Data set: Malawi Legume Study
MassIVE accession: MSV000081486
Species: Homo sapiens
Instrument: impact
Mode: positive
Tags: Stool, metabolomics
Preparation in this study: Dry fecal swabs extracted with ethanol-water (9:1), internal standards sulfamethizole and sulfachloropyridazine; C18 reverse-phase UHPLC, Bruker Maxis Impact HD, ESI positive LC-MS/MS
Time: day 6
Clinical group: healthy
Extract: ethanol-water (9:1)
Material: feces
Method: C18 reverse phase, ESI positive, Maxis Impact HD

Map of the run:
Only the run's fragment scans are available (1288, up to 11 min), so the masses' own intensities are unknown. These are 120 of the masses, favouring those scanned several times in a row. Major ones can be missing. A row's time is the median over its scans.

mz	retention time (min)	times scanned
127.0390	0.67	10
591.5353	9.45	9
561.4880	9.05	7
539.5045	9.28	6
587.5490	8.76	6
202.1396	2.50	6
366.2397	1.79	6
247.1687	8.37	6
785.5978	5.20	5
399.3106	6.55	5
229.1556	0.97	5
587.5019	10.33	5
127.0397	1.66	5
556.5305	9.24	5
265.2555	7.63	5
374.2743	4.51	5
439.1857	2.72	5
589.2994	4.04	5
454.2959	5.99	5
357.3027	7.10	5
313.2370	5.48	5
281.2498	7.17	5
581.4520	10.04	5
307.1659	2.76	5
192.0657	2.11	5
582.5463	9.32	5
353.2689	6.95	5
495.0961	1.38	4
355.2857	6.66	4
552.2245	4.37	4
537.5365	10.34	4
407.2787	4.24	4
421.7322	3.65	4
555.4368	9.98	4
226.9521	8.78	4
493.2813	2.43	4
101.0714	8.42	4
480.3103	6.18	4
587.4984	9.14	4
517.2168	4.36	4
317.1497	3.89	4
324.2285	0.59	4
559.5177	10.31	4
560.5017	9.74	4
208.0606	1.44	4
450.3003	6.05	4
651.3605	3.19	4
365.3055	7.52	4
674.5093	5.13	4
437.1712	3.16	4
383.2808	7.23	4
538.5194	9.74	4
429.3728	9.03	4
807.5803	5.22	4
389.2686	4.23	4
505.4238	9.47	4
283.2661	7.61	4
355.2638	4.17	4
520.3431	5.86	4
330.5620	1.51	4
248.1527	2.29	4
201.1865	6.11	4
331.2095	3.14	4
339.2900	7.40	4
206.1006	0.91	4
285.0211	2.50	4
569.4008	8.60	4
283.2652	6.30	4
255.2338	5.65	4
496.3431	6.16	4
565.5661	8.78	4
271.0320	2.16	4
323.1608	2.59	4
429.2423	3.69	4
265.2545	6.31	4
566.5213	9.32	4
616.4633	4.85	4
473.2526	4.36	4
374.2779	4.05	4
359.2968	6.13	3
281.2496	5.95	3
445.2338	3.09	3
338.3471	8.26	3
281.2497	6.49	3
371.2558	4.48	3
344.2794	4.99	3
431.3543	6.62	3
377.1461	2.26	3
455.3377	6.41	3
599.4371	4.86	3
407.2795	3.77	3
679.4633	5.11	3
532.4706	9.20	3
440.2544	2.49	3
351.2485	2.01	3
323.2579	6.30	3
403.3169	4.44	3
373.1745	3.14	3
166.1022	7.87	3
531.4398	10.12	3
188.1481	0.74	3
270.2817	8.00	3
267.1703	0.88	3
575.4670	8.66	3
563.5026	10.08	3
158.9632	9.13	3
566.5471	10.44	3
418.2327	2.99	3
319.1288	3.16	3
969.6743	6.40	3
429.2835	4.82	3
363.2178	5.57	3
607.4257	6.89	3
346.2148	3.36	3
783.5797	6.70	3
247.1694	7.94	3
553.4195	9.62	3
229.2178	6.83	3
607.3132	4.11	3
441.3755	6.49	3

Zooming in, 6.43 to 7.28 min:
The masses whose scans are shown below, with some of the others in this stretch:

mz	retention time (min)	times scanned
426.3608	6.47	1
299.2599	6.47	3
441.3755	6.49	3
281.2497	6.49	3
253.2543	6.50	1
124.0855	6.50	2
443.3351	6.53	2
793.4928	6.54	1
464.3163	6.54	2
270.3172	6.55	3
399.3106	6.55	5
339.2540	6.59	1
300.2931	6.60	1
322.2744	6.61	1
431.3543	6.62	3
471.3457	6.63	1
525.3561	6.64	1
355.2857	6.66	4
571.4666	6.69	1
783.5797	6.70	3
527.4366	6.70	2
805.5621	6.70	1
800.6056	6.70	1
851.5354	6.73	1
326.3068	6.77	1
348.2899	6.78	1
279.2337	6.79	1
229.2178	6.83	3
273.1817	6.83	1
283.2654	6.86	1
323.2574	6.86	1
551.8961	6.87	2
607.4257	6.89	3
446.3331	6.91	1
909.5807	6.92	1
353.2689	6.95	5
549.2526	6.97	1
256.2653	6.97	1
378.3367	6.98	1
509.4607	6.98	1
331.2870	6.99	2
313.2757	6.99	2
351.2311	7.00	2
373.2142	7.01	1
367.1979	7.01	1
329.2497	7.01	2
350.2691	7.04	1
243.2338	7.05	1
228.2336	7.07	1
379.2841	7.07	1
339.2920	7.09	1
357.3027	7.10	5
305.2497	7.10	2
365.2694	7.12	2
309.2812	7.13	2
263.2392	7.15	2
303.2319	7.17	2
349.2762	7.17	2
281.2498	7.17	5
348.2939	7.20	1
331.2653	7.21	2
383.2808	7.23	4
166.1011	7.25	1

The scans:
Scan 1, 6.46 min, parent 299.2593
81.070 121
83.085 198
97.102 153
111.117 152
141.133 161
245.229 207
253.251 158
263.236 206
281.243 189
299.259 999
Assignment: Ion formula probably C18H35O3+. Estimated probability 0.84.
Peaks: m/z 299.259 precursor | m/z 263.236 C18H31O+ (2 H2O lost) | m/z 253.251 C17H33O+ (CH2O2 lost) | m/z 245.229 C18H29+ (3 H2O lost) | m/z 111.117 C8H15+ | m/z 97.102 C7H13+ | m/z 83.085 C6H11+ | m/z 81.070 C6H9+
Ranked candidates for C18H34O3 [M+H]+: FA 18:1+1O, CCCCCCCCC1OC1CCCCCCCC(=O)O: 0.11 | something else: 0.89

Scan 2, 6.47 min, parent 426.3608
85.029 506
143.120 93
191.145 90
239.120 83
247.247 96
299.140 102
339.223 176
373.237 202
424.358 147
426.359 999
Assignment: The ion is C25H48NO4+. This scan alone may not settle the call.

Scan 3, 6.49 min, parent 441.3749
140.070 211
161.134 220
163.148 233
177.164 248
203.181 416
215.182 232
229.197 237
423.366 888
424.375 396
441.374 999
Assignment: The ion is C30H49O2+. Estimated probability 0.99. Likely class: Prenol lipids.
Peaks: m/z 441.374 precursor | m/z 423.366 C30H47O+ (H2O lost) | m/z 229.197 C17H25+ | m/z 215.182 C16H23+ | m/z 203.181 C15H23+ | m/z 177.164 C13H21+ | m/z 163.148 C12H19+ | m/z 161.134 C12H17+

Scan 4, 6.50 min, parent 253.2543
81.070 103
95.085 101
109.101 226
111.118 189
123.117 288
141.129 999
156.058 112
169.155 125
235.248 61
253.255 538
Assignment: Likely formula C17H32O ([M+H]+, ion C17H33O+). Estimated probability 0.83.
Peaks: m/z 253.255 precursor | m/z 141.129 C9H17O+ | m/z 123.117 C9H15+ | m/z 111.118 C8H15+ | m/z 109.101 C8H13+ | m/z 95.085 C7H11+ | m/z 81.070 C6H9+

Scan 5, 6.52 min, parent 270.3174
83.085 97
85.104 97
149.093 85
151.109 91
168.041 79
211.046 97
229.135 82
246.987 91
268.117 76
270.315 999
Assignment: The ion is C18H40N+. This scan alone may not settle the call.

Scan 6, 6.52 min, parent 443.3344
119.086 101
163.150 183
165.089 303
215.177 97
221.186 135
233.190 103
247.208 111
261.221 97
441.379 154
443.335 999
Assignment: Ion formula probably C23H48NaO6+. This ion alone may not settle the call. Estimated probability 0.61.
Peaks: m/z 443.335 precursor | m/z 221.186 C13H26NaO+ | m/z 163.150 C12H19+ | m/z 119.086 C9H11+

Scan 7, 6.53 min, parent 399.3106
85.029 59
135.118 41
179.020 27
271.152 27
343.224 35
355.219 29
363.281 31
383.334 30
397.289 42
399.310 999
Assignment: Ion formula probably C21H44NaO5+. This ion alone may not settle the call.

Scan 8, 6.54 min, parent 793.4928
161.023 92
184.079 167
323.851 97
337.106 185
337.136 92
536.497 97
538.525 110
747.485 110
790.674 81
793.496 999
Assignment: Ion formula probably C42H75NaO10P+. This ion alone may not settle the call.

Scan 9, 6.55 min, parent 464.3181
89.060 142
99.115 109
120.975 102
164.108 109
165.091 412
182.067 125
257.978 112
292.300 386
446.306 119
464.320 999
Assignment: Ion formula probably C23H47NO6P+. This scan alone may not settle the call.

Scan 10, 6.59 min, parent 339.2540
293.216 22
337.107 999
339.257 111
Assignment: Ion formula probably C20H35O4+. This scan alone may not settle the call. Some main peaks are unassigned, so the spectrum may be mixed.

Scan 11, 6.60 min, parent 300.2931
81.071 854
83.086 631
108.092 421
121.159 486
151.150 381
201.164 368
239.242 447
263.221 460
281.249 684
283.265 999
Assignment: The ion is C18H38NO2+. This scan alone may not settle the call.

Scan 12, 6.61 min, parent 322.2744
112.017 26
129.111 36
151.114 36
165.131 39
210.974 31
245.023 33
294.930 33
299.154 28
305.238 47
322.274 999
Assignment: Ion formula probably C20H36NO2+. This scan alone may not settle the call.

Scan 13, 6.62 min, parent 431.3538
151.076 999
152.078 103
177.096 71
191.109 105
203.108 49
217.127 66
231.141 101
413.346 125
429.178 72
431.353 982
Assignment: Ion formula probably C28H47O3+. This scan alone may not settle the call. Estimated probability 0.81.
Peaks: m/z 431.353 precursor | m/z 413.346 C28H45O2+ (H2O lost) | m/z 231.141 C15H19O2+ | m/z 203.108 C13H15O2+ | m/z 191.109 C12H15O2+ | m/z 151.076 C9H11O2+

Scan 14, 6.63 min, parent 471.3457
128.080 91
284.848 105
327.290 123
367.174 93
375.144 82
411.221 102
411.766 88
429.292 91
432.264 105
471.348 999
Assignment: Ion formula probably C30H47O4+. This scan alone may not settle the call.

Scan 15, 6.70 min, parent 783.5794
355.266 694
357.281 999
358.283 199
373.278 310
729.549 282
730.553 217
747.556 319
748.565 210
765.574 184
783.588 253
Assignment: Ion formula probably C48H79O8+. Estimated probability 0.61.
Peaks: m/z 783.588 precursor | m/z 765.574 C48H77O7+ (H2O lost) | m/z 747.556 C48H75O6+ (2 H2O lost) | m/z 729.549 C48H73O5+ (3 H2O lost) | m/z 373.278 C24H37O3+ | m/z 357.281 C24H37O2+ | m/z 355.266 C24H35O2+
Ranked candidates for C48H78O8 [M+H]+: CC(CCC(=O)O)C1CCC2C3C(O)CC4CC(OC(=O)CCC(C)C5CCC6C7C(O)CC8CC(O)CCC8(C)C7CC(O)C56C)CCC4(C)C3CCC12C: 0.33 | CC(CCC(=O)OC1CCC2(C)C(C1)CC(O)C1C2CC(O)C2(C)C(C(C)CCC(=O)O)CCC12)C1CCC2C3CCC4CC(O)CCC4(C)C3CC(O)C12C: 0.11 | CC(CCC(=O)OC1CCC2(C)C(C1)CC(O)C1C2CC(O)C2(C)C(C(C)CCC(=O)O)CCC12)C1CCC2C3C(O)CC4CC(O)CCC4(C)C3CCC12C: 0.09 | something else: 0.47

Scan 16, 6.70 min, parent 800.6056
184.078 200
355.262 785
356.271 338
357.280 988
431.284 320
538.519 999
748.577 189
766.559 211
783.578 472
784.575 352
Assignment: Ion formula probably C48H82NO8+. This ion alone may not settle the call. Estimated probability 0.76.
Peaks: m/z 784.575 C47H78NO8+ (CH4 lost) | m/z 783.578 C48H79O8+ (NH3 lost) | m/z 766.559 C47H76NO7+ | m/z 748.577 C44H78NO8+ (C4H4 lost) | m/z 538.519 C34H68NO3+ | m/z 431.284 C26H39O5+ | m/z 357.280 C24H37O2+ | m/z 355.262 C24H35O2+ | m/z 184.078 C12H10NO+

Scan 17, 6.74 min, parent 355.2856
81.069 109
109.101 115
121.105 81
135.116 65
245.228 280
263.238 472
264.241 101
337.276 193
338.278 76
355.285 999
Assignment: Probably MG 18:2, C21H38O4, as [M+H]+. Estimated probability 0.76.
Peaks: m/z 355.285 precursor | m/z 337.276 C21H37O3+ (H2O lost) | m/z 263.238 C18H31O+ (C3H8O3 lost) | m/z 245.228 C18H29+ | m/z 109.101 C8H13+ | m/z 81.069 C6H9+

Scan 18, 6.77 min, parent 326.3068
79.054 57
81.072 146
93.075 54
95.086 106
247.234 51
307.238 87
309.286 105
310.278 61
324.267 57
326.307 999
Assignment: The ion is C20H40NO2+.

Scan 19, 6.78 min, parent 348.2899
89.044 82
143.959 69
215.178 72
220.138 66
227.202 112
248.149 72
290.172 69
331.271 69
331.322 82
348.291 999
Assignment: Ion formula probably C22H38NO2+. This scan alone may not settle the call.

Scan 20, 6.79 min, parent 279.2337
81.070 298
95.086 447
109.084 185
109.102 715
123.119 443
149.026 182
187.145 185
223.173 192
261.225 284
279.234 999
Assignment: The ion is C18H31O2+. Estimated probability 0.97.
Peaks: m/z 279.234 precursor | m/z 261.225 C18H29O+ (H2O lost) | m/z 223.173 C14H23O2+ (C4H8 lost) | m/z 123.119 C9H15+ | m/z 109.102 C8H13+ | m/z 95.086 C7H11+ | m/z 81.070 C6H9+

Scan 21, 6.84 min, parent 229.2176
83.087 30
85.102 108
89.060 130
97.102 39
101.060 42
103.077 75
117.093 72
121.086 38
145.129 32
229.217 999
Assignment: Likely formula C14H28O2 ([M+H]+, ion C14H29O2+). Estimated probability 0.94. Likely class: Fatty Acyls.
Peaks: m/z 229.217 precursor | m/z 117.093 C6H13O2+ | m/z 103.077 C5H11O2+ | m/z 101.060 C5H9O2+ | m/z 97.102 C7H13+ | m/z 85.102 C6H13+ | m/z 83.087 C6H11+

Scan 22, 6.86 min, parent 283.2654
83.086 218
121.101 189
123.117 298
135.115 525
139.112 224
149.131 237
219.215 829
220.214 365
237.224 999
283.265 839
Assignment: Probably FA 16:1 ethyl ester, C18H34O2, as [M+H]+. Estimated probability 0.76.
Peaks: m/z 283.265 precursor | m/z 237.224 C16H29O+ (C2H6O lost) | m/z 219.215 C16H27+ | m/z 139.112 C9H15O+ | m/z 123.117 C9H15+ | m/z 121.101 C9H13+ | m/z 83.086 C6H11+

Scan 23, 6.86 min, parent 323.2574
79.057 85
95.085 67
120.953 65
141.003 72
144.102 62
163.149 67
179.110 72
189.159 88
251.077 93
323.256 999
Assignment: Ion formula probably C20H35O3+. This scan alone may not settle the call.

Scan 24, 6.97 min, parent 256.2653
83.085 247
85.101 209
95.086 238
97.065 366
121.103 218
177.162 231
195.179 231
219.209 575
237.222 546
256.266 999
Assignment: Ion formula probably C16H34NO+. This scan alone may not settle the call. Some main peaks are unassigned, so the spectrum may be mixed.

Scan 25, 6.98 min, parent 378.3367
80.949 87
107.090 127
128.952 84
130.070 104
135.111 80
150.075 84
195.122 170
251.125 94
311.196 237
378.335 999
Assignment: The ion is C22H45NNaO2+. This ion alone may not settle the call.

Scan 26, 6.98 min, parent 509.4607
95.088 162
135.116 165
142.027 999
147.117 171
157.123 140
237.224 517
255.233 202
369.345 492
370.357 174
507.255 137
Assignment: The ion is C32H61O4+. This scan alone may not settle the call.

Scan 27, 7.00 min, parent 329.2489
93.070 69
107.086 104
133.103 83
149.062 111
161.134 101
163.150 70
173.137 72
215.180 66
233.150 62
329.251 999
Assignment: Ion formula probably C22H33O2+. This scan alone may not settle the call. Estimated probability 0.77.
Peaks: m/z 329.251 precursor | m/z 215.180 C16H23+ | m/z 163.150 C12H19+ | m/z 161.134 C12H17+ | m/z 149.062 C9H9O2+ | m/z 133.103 C10H13+ | m/z 107.086 C8H11+ | m/z 93.070 C7H9+

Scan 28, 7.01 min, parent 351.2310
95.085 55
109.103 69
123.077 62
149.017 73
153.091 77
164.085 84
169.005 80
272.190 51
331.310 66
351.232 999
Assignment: Ion formula probably C22H32NaO2+. This ion alone may not settle the call.

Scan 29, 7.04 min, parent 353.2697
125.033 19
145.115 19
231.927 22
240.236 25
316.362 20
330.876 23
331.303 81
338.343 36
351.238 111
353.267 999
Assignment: Ion formula probably C21H37O4+. This scan alone may not settle the call.

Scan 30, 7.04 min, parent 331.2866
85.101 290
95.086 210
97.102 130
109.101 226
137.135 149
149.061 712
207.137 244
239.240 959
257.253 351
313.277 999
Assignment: Ion formula probably C19H39O4+. Estimated probability 0.86.
Peaks: m/z 313.277 C19H37O3+ (H2O lost) | m/z 239.240 C16H31O+ (C3H8O3 lost) | m/z 137.135 C10H17+ | m/z 109.101 C8H13+ | m/z 97.102 C7H13+ | m/z 95.086 C7H11+ | m/z 85.101 C6H13+

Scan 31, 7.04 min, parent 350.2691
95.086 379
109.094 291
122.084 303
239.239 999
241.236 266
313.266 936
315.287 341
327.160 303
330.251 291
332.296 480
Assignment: Ion formula probably C21H36NO3+. Some main peaks are unassigned, so the spectrum may be mixed.

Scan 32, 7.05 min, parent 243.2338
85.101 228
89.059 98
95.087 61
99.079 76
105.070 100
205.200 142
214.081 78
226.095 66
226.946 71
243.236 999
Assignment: The ion is C15H31O2+. This scan alone may not settle the call.

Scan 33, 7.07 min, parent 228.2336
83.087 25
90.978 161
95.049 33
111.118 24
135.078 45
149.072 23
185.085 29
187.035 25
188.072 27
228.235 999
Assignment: Ion formula probably C14H30NO+. This scan alone may not settle the call.

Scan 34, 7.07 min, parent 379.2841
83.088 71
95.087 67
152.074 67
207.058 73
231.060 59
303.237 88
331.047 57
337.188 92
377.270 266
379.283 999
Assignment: Ion formula probably C23H39O4+. This scan alone may not settle the call.

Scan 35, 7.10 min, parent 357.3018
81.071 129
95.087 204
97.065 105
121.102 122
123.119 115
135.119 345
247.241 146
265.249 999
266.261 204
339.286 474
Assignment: The ion is C21H41O4+.

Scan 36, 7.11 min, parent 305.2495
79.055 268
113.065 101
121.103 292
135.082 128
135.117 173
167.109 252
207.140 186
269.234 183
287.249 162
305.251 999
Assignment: Ion formula probably C20H33O2+. Estimated probability 0.54.
Peaks: m/z 305.251 precursor | m/z 207.140 C13H19O2+ (C7H14 lost) | m/z 167.109 C10H15O2+ | m/z 135.117 C10H15+ | m/z 135.082 C9H11O+ | m/z 121.103 C9H13+ | m/z 79.055 C6H7+

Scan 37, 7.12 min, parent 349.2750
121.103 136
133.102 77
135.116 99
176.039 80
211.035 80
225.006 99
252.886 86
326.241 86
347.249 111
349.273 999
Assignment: The ion is C22H37O3+. This scan alone may not settle the call.

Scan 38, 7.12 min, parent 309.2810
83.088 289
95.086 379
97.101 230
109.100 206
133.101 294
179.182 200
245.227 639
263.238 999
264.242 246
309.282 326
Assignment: Likely formula C20H36O2 ([M+H]+, ion C20H37O2+). Estimated probability 0.83.
Peaks: m/z 263.238 C18H31O+ (C2H6O lost) | m/z 245.227 C18H29+ | m/z 179.182 C13H23+ | m/z 133.101 C10H13+ | m/z 97.101 C7H13+ | m/z 95.086 C7H11+ | m/z 83.088 C6H11+

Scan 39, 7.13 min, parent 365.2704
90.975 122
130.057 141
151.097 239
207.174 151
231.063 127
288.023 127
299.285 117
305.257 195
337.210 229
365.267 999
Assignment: Ion formula probably C22H37O4+. This scan alone may not settle the call.

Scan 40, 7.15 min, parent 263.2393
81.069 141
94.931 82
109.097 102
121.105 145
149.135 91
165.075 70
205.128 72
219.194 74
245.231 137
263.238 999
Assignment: The ion is C18H31O+. This scan alone may not settle the call.

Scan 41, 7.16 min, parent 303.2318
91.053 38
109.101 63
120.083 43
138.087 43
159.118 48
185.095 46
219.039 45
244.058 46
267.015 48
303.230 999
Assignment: Ion formula probably C20H31O2+. This scan alone may not settle the call.

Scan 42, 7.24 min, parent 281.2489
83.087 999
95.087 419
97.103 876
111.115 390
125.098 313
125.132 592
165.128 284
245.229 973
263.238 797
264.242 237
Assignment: A weak lead: FA 18:2, C18H32O2, [M+H]+. Estimated probability 0.53.
Peaks: m/z 263.238 C18H31O+ (H2O lost) | m/z 245.229 C18H29+ (2 H2O lost) | m/z 165.128 C11H17O+ | m/z 125.132 C9H17+ | m/z 125.098 C8H13O+ | m/z 97.103 C7H13+ | m/z 95.087 C7H11+ | m/z 83.087 C6H11+

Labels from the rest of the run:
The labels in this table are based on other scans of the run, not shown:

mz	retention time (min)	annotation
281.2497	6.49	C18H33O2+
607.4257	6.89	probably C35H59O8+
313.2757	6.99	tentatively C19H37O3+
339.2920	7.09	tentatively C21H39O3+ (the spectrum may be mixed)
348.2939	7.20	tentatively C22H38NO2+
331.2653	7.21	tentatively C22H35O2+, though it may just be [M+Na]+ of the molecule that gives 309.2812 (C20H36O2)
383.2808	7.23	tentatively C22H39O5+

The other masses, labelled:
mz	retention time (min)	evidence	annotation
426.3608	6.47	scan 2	probably C25H48NO4+
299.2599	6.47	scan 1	tentatively C18H35O3+
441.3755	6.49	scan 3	C30H49O2+
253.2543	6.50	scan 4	probably C17H32O [M+H]+
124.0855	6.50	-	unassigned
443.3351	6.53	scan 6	tentatively C23H48NaO6+
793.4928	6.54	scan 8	tentatively C42H75NaO10P+
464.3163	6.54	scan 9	tentatively C23H47NO6P+
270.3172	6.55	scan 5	probably C18H40N+
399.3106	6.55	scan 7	tentatively C21H44NaO5+
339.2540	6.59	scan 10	tentatively C20H35O4+ (the spectrum may be mixed)
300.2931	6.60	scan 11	probably C18H38NO2+
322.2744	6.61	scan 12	tentatively C20H36NO2+
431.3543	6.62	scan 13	tentatively C28H47O3+
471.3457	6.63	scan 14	tentatively C30H47O4+
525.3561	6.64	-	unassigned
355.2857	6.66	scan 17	likely MG 18:2, C21H38O4 [M+H]+
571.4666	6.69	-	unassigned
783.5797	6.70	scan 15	tentatively C48H79O8+
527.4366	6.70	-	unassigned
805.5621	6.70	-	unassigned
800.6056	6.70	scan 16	tentatively C48H82NO8+
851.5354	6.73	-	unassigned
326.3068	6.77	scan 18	probably C20H40NO2+
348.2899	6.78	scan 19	tentatively C22H38NO2+
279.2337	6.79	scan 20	C18H31O2+
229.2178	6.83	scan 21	probably C14H28O2 [M+H]+
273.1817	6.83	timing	probably [M+2Na-H]+ of the molecule that gives 229.2178 (C14H28O2)
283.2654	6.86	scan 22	likely FA 16:1 ethyl ester, C18H34O2 [M+H]+
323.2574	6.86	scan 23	tentatively C20H35O3+
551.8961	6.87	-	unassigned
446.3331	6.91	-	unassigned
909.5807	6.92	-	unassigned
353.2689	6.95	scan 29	tentatively C21H37O4+
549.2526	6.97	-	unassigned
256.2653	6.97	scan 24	tentatively C16H34NO+ (the spectrum may be mixed)
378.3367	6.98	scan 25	probably C22H45NNaO2+
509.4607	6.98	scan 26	probably C32H61O4+
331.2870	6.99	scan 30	tentatively C19H39O4+
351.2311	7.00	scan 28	tentatively C22H32NaO2+
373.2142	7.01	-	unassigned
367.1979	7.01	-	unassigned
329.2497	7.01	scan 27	tentatively C22H33O2+
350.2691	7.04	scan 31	tentatively C21H36NO3+ (the spectrum may be mixed)
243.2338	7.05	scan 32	probably C15H31O2+
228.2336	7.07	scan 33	tentatively C14H30NO+
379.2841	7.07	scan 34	tentatively C23H39O4+
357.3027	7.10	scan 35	probably C21H41O4+
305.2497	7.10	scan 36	tentatively C20H33O2+
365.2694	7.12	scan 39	tentatively C22H37O4+
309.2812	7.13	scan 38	probably C20H36O2 [M+H]+
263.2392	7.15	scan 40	probably C18H31O+
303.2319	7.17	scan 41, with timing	tentatively C20H31O2+, though it may just be [M+Na]+ of the molecule that gives 281.2498 (tentatively FA 18:2)
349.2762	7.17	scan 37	probably C22H37O3+
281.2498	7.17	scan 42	tentatively FA 18:2, C18H32O2 [M+H]+
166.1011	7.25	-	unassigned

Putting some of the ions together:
- At 6.83 min, 2 masses probably come from one molecule, C14H28O2: 229.2178 [M+H]+ and 273.1817 [M+2Na-H]+.